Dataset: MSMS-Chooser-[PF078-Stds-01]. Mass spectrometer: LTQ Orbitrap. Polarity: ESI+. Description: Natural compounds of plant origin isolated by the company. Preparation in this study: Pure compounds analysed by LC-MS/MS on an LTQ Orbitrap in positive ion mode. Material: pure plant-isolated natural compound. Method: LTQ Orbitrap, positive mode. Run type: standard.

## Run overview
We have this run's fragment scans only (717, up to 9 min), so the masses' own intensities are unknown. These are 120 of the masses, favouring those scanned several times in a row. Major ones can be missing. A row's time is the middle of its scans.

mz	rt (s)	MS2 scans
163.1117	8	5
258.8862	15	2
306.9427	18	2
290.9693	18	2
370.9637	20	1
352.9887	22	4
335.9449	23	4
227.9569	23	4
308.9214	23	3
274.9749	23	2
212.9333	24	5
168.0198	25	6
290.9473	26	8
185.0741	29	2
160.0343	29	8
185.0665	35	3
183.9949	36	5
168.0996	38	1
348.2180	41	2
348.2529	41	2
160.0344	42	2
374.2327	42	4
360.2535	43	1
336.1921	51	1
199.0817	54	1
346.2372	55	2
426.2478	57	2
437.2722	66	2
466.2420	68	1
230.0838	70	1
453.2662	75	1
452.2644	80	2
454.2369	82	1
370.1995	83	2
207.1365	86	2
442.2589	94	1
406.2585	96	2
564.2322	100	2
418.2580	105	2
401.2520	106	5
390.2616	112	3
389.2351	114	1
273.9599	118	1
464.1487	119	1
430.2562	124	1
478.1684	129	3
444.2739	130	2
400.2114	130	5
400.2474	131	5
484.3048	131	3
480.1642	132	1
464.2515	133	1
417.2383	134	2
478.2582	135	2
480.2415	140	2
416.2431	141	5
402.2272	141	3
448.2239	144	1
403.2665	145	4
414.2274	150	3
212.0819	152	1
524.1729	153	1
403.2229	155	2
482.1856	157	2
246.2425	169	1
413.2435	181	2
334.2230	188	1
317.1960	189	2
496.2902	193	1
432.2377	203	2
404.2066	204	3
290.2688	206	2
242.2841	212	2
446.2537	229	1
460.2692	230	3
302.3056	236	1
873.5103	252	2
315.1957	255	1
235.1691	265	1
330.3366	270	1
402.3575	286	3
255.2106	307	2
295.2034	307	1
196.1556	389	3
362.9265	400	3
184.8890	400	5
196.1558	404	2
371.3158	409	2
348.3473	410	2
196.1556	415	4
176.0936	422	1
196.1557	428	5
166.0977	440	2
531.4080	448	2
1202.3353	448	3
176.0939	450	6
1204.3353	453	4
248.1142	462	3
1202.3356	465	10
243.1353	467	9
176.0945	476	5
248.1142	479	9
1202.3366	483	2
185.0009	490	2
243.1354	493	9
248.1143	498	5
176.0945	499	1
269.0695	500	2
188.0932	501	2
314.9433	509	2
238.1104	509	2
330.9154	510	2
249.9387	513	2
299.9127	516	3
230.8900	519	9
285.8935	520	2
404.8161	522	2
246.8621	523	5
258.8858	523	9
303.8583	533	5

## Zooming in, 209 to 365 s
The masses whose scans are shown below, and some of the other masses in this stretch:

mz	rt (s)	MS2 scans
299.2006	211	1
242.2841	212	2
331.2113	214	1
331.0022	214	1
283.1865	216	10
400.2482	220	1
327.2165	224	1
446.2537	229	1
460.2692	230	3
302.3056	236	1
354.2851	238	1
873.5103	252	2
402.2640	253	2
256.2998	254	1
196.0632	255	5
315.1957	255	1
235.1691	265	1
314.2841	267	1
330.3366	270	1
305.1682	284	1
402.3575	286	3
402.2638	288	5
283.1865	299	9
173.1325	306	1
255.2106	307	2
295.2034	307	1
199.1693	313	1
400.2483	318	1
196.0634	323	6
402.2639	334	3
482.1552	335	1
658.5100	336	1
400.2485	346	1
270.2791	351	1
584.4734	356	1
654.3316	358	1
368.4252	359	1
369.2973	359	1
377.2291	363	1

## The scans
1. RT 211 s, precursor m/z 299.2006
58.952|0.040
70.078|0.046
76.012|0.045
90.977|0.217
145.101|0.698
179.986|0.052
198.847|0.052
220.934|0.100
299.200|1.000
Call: Ion formula probably C20H27O2+. Estimated probability 0.70.
Peak assignments:
  299.200: C20H27O2+ precursor
  145.101: C11H13+

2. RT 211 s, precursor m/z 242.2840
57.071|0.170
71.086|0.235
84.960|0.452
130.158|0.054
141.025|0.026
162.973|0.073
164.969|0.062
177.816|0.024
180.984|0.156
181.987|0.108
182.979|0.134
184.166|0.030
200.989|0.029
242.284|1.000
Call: Ion formula C16H36N+; adduct and structure open.

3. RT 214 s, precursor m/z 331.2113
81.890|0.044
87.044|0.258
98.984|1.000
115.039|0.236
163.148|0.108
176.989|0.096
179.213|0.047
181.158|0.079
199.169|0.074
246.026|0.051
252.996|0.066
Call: Small ions: 163.148 C12H19+, 115.039 C5H7O3+, 87.044 C4H7O2+.

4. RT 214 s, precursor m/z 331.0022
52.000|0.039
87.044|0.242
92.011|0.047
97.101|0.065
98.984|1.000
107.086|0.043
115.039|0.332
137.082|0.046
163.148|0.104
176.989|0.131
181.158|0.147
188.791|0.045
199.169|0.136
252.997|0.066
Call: Small ions: 115.039 C5H7O3+, 97.101 C7H13+, 87.044 C4H7O2+.

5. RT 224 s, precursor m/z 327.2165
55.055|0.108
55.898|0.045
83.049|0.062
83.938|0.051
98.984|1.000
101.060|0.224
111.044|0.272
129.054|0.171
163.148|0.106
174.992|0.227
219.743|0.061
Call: Ion formula probably C18H31O5+. This ion alone may not settle the call. Some main peaks are unassigned, so the spectrum may be mixed.

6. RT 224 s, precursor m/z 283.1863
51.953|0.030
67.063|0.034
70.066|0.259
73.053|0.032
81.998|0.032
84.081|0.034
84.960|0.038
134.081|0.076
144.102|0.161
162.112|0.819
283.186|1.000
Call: [M+H]+ of C11H26N2O6, probably Bis-tris propane, OCC(CO)(CO)NCCCNC(CO)(CO)CO. Estimated probability 0.72. Likely class: Organonitrogen compounds.
Peak assignments:
  283.186: C11H27N2O6+ precursor
  162.112: C7H16NO3+ (piece *CCCNC(CO)(CO)CO)
  144.102: C7H14NO2+
  134.081: C5H12NO3+ (piece *CNC(CO)(CO)CO)
  84.081: C5H10N+
  70.066: C4H8N+
Chance of each structure for C11H26N2O6 [M+H]+:
  Bis-tris propane, OCC(CO)(CO)NCCCNC(CO)(CO)CO (0.72)
  none of these (0.28)

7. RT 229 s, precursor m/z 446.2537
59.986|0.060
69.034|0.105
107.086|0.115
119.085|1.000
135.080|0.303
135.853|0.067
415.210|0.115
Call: Likely formula C25H32O6 ([M+NH4]+, ion C25H36NO6+). Estimated probability 0.88.
Peak assignments:
  415.210: C24H31O6+
  135.080: C9H11O+
  119.085: C9H11+
  107.086: C8H11+
  69.034: C4H5O+
Chance of each structure for C25H32O6 [M+NH4]+:
  Cc1ccc(C2OC(C(O)CO)C3OC(c4ccc(C)c(C)c4)OC(C)C3O2)cc1C (0.13)
  Cc1ccc(C2OC3COC(c4ccc(C(C)C)cc4)OC3C(C(O)CO)O2)cc1C (0.09)
  Cc1ccc(C2OCC3OC(c4ccc(C(C)C)cc4)OC(C(O)CO)C3O2)cc1C (0.05)
  none of these (0.73)

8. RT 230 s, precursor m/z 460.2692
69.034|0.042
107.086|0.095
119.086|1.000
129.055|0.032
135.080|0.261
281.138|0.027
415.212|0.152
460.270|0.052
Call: Mass differences fit C2H7N to 415.212. Ranked ion formulas (unconfirmed): C26H38NO6+, score 0.60. If C26H38NO6+: assigned product ions: 415.212 C24H31O6+, 135.080 C9H11O+, 119.086 C9H11+, 107.086 C8H11+, 69.034 C4H5O+. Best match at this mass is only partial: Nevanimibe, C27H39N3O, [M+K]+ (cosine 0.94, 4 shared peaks).

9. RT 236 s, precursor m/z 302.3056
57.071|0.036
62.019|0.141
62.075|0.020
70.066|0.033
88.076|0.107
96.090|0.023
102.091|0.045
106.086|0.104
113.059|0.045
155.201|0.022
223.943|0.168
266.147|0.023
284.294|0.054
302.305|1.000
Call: Ion formula C18H40NO2+; adduct and structure open.

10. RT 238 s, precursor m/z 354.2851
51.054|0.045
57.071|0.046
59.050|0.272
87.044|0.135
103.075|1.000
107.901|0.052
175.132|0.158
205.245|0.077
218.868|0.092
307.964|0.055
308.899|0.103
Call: Likely formula C17H36O6 ([M+NH4]+, ion C17H40NO6+). Estimated probability 0.91. Likely class: Organooxygen compounds.
Peak assignments:
  175.132: C9H19O3+
  103.075: C5H11O2+
  87.044: C4H7O2+
  59.050: C3H7O+
  57.071: C4H9+
Chance of each structure for C17H36O6 [M+NH4]+:
  CCCCOCCOCCOCOCCOCCOCCCC (0.42)
  none of these (0.58)

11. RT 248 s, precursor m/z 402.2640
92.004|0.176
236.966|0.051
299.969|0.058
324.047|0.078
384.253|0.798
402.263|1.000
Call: Ion formula probably C24H36NO4+. Estimated probability 0.90.
Peak assignments:
  402.263: C24H36NO4+ precursor
  384.253: C24H34NO3+
Chance of each structure for C24H35NO4 [M+H]+:
  Aspochalasin D, CC1=CC2C=C(C)C(C)C3C(CC(C)C)N=C(O)C23C(=O)C=CC(O)C(O)CC1 (0.28)
  none of these (0.72)

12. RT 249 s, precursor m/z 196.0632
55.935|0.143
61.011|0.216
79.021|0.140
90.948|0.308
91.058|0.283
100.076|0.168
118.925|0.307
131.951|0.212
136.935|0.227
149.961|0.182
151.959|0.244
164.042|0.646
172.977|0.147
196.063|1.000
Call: Ion formula probably C6H14NO4S+. This spectrum alone may not be enough to confirm it. Some main peaks are unassigned, so the spectrum may be mixed.

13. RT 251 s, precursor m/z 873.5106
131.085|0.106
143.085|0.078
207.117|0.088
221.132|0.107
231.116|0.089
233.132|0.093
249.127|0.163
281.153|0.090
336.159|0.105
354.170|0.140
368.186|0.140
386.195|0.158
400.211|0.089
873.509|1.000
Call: Small ions: 143.085 C11H11+, 131.085 C10H11+.

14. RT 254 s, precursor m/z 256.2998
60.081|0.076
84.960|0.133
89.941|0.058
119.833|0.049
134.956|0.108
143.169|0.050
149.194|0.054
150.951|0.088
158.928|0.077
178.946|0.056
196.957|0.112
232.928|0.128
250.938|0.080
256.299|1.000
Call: Ion formula C17H38N+; adduct and structure open.

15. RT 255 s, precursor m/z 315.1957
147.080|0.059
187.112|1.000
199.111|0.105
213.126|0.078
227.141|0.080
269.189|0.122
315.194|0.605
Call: 1,4a-dimethyl-9-oxo-7-propan-2-yl-3,4,10,10a-tetrahydro-2H-phenanthrene-1-carboxylic acid, C20H26O3, [M+H]+, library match (level 2). SMILES CC(C)c1ccc2c(c1)C(=O)CC1C(C)(C(=O)O)CCCC21C. Compound class: Prenol lipids.
Peak assignments:
  315.194: C20H27O3+ precursor
  269.189: C19H25O+
  199.111: C14H15O+
  187.112: C13H15O+
  147.080: C10H11O+

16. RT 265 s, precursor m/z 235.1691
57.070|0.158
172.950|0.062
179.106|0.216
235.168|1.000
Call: Likely formula C15H22O2 ([M+H]+, ion C15H23O2+). Estimated probability 0.91.
Peak assignments:
  235.168: C15H23O2+ precursor
  179.106: C11H15O2+
  57.070: C4H9+
Chance of each structure for C15H22O2 [M+H]+:
  3,5-Ditert-butyl-4-hydroxybenzaldehyde, CC(C)(C)c1cc(C=O)cc(C(C)(C)C)c1O (0.32)
  3,5-Di-tert-butylsalicylaldehyde, CC(C)(C)c1cc(C=O)c(O)c(C(C)(C)C)c1 (0.09)
  1-(4-butoxyphenyl)pentan-1-one, CCCCOc1ccc(C(=O)CCCC)cc1 (0.08)
  none of these (0.51)

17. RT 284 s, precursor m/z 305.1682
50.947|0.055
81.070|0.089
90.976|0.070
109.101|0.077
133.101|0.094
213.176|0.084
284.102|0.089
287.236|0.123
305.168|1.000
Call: Ion formula C11H26N2NaO6+; adduct and structure open. This ion alone may not settle the call.

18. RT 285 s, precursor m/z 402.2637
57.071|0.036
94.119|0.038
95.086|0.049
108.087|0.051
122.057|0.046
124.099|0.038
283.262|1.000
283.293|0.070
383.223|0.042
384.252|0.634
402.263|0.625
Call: Ion formula probably C24H36NO4+. A better scan would help confirm this.

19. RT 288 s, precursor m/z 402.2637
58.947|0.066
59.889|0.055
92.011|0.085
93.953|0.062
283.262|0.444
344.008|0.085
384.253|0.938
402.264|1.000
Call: Ion formula probably C24H36NO4+. Estimated probability 0.69.
Peak assignments:
  402.264: C24H36NO4+ precursor
  384.253: C24H34NO3+

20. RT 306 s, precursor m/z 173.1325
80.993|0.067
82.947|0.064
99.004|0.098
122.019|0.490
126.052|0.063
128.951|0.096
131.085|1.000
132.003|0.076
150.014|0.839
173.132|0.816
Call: Ion formula C13H17+; adduct and structure open. A better scan would help confirm this.

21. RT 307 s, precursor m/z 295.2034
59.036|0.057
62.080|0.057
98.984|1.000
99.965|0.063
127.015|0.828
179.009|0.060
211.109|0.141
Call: Likely formula C14H31O4P ([M+H]+, ion C14H32O4P+). Estimated probability 0.76. Likely class: Organic phosphoric acids and derivatives.
Peak assignments:
  211.109: C8H20O4P+
  127.015: C2H8O4P+
  98.984: H4O4P+

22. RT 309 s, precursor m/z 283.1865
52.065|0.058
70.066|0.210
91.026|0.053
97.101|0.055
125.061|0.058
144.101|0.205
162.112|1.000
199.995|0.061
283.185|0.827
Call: [M+H]+ of C11H26N2O6, probably Bis-tris propane, OCC(CO)(CO)NCCCNC(CO)(CO)CO. Estimated probability 0.72. Likely class: Organonitrogen compounds.
Peak assignments:
  283.185: C11H27N2O6+ precursor
  162.112: C7H16NO3+ (piece *CCCNC(CO)(CO)CO)
  144.101: C7H14NO2+
  125.061: C7H9O2+
  97.101: C7H13+
  70.066: C4H8N+
Chance of each structure for C11H26N2O6 [M+H]+:
  Bis-tris propane, OCC(CO)(CO)NCCCNC(CO)(CO)CO (0.72)
  none of these (0.28)

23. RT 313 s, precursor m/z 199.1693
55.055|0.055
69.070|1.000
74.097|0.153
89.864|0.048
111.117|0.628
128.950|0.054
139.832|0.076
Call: Likely formula C12H22O2 ([M+H]+, ion C12H23O2+). Estimated probability 0.88.
Peak assignments:
  111.117: C8H15+
  69.070: C5H9+
  55.055: C4H7+

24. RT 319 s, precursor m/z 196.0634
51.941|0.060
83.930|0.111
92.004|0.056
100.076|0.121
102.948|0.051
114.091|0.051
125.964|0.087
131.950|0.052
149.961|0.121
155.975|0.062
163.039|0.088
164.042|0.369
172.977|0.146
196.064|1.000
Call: Ion formula probably C6H14NO4S+.

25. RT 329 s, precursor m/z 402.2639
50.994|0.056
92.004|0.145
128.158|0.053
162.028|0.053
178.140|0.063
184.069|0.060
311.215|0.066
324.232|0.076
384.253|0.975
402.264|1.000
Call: Tentatively Aspochalasin D, CC1=CC2C=C(C)C(C)C3C(CC(C)C)N=C(O)C23C(=O)C=CC(O)C(O)CC1 (C24H35NO4, [M+H]+). Estimated probability 0.51.
Peak assignments:
  402.264: C24H36NO4+ precursor
  384.253: C24H34NO3+
  324.232: C22H30NO+
Chance of each structure for C24H35NO4 [M+H]+:
  Aspochalasin D, CC1=CC2C=C(C)C(C)C3C(CC(C)C)N=C(O)C23C(=O)C=CC(O)C(O)CC1 (0.51)
  C=C1C2CC3(C1OC(C)=O)C1CC4C5(C)CCC(O)C4(C1N(CC)C5)C3CC2O (0.09)
  none of these (0.40)

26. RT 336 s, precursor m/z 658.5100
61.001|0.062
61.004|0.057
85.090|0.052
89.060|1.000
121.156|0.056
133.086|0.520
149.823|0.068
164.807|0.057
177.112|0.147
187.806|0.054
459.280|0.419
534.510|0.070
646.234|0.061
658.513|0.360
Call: Likely formula C33H68O11 ([M+NH4]+, ion C33H72NO11+). Estimated probability 0.76. Likely class: Organooxygen compounds.
Peak assignments:
  658.513: C33H72NO11+ precursor
  459.280: C20H43O11+
  177.112: C8H17O4+
  133.086: C6H13O3+
  89.060: C4H9O2+
Chance of each structure for C33H68O11 [M+NH4]+:
  C13-Alcohol-10-ethoxylate, CCCCCCCCCCCCCOCCOCCOCCOCCOCCOCCOCCOCCOCCOCCO (0.23)
  CCCCCCCCCCCC(C)OCCOCCOCCOCCOCCOCCOCCOCCOCCOCCO (0.20)
  CC(C)CCCCCCCCCCOCCOCCOCCOCCOCCOCCOCCOCCOCCOCCO (0.05)
  none of these (0.52)

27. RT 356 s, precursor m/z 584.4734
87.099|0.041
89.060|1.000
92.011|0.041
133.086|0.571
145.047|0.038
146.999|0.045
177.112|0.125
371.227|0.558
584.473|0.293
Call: Tentatively CCCCCCCCCCCCCCOCCOCCOCCOCCOCCOCCOCCOCCO or a related isomer (C30H62O9, [M+NH4]+). Estimated probability 0.60. Likely class: Organooxygen compounds.
Peak assignments:
  584.473: C30H66NO9+ precursor
  371.227: C16H35O9+
  177.112: C8H17O4+
  133.086: C6H13O3+
  89.060: C4H9O2+

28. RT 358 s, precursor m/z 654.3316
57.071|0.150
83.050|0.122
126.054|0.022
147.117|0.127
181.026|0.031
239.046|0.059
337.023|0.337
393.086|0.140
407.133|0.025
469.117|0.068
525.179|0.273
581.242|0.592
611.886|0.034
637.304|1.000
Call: Tentatively CC(C)(C)c1ccc(OP2(=O)OCC3(CO2)COP(=O)(Oc2ccc(C(C)(C)C)cc2C(C)(C)C)OC3)c(C(C)(C)C)c1 (C33H50O8P2, [M+NH4]+). Estimated probability 0.66. Likely class: Organic phosphoric acids and derivatives.
Peak assignments:
  637.304: C33H51O8P2+
  581.242: C29H43O8P2+
  525.179: C25H35O8P2+
  469.117: C21H27O8P2+
  393.086: C15H23O8P2+
  337.023: C11H15O8P2+
  239.046: C11H12O4P+
  147.117: C11H15+
  83.050: C5H7O+
  57.071: C4H9+
Chance of each structure for C33H50O8P2 [M+NH4]+:
  CC(C)(C)c1ccc(OP2(=O)OCC3(CO2)COP(=O)(Oc2ccc(C(C)(C)C)cc2C(C)(C)C)OC3)c(C(C)(C)C)c1 (0.66)
  none of these (0.34)

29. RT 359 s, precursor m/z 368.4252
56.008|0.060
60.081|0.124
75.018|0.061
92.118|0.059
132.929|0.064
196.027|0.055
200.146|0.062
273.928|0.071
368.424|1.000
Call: Ion formula probably C25H54N+.

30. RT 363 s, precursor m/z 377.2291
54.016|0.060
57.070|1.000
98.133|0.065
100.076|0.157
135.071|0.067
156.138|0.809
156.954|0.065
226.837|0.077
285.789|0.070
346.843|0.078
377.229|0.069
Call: Small ions: 57.070 C4H9+. Ranked ion formulas (unconfirmed): C17H33N2O7+, score 0.18.

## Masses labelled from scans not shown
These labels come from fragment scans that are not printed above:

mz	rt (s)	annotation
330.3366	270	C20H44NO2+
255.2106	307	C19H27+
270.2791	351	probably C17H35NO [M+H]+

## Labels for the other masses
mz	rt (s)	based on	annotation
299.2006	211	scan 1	tentatively C20H27O2+
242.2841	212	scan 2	probably C16H36N+
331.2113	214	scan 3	unknown
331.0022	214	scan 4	unknown
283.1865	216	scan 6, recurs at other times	likely Bis-tris propane, C11H26N2O6 [M+H]+, usually a lab contaminant (perhaps background, or a peak's tail)
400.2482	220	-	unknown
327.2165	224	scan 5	tentatively C18H31O5+ (the spectrum may be mixed)
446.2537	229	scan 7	probably C25H32O6 [M+NH4]+
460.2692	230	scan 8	unknown
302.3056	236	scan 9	probably C18H40NO2+
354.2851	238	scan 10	probably C17H36O6 [M+NH4]+
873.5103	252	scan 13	unknown
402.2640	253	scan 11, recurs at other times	tentatively C24H36NO4+ (perhaps background, or a peak's tail)
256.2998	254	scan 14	probably C17H38N+
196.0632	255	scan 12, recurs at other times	tentatively C6H14NO4S+ (the spectrum may be mixed) (perhaps background, or a peak's tail)
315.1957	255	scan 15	putatively 1,4a-dimethyl-9-oxo-7-propan-2-yl-3,4,10,10a-tetrahydro-2H-phenanthrene-1-carboxylic acid, C20H26O3 [M+H]+
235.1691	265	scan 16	probably C15H22O2 [M+H]+
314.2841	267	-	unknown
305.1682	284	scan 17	probably C11H26N2NaO6+
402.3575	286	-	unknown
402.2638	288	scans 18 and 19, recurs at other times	tentatively C24H36NO4+ (perhaps background, or a peak's tail)
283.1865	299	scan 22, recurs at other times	likely Bis-tris propane, C11H26N2O6 [M+H]+, usually a lab contaminant (perhaps background, or a peak's tail)
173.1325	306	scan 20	probably C13H17+
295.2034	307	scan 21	probably C14H31O4P [M+H]+
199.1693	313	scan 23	probably C12H22O2 [M+H]+
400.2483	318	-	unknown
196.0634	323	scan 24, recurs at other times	tentatively C6H14NO4S+ (perhaps background, or a peak's tail)
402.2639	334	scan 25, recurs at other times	tentatively Aspochalasin D, C24H35NO4 [M+H]+ (perhaps background, or a peak's tail)
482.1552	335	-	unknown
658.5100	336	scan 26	probably C33H68O11 [M+NH4]+
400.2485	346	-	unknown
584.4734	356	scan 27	tentatively CCCCCCCCCCCCCCOCCOCCOCCOCCOCCOCCOCCOCCO or an isomer, C30H62O9 [M+NH4]+, usually a lab contaminant
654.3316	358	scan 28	tentatively CC(C)(C)c1ccc(OP2(=O)OCC3(CO2)COP(=O)(Oc2ccc(C(C)(C)C)cc2C(C)(C)C)OC3)c(C(C)(C)C)c1, C33H50O8P2 [M+NH4]+, usually a lab contaminant
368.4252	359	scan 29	tentatively C25H54N+
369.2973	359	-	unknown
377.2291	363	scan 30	unknown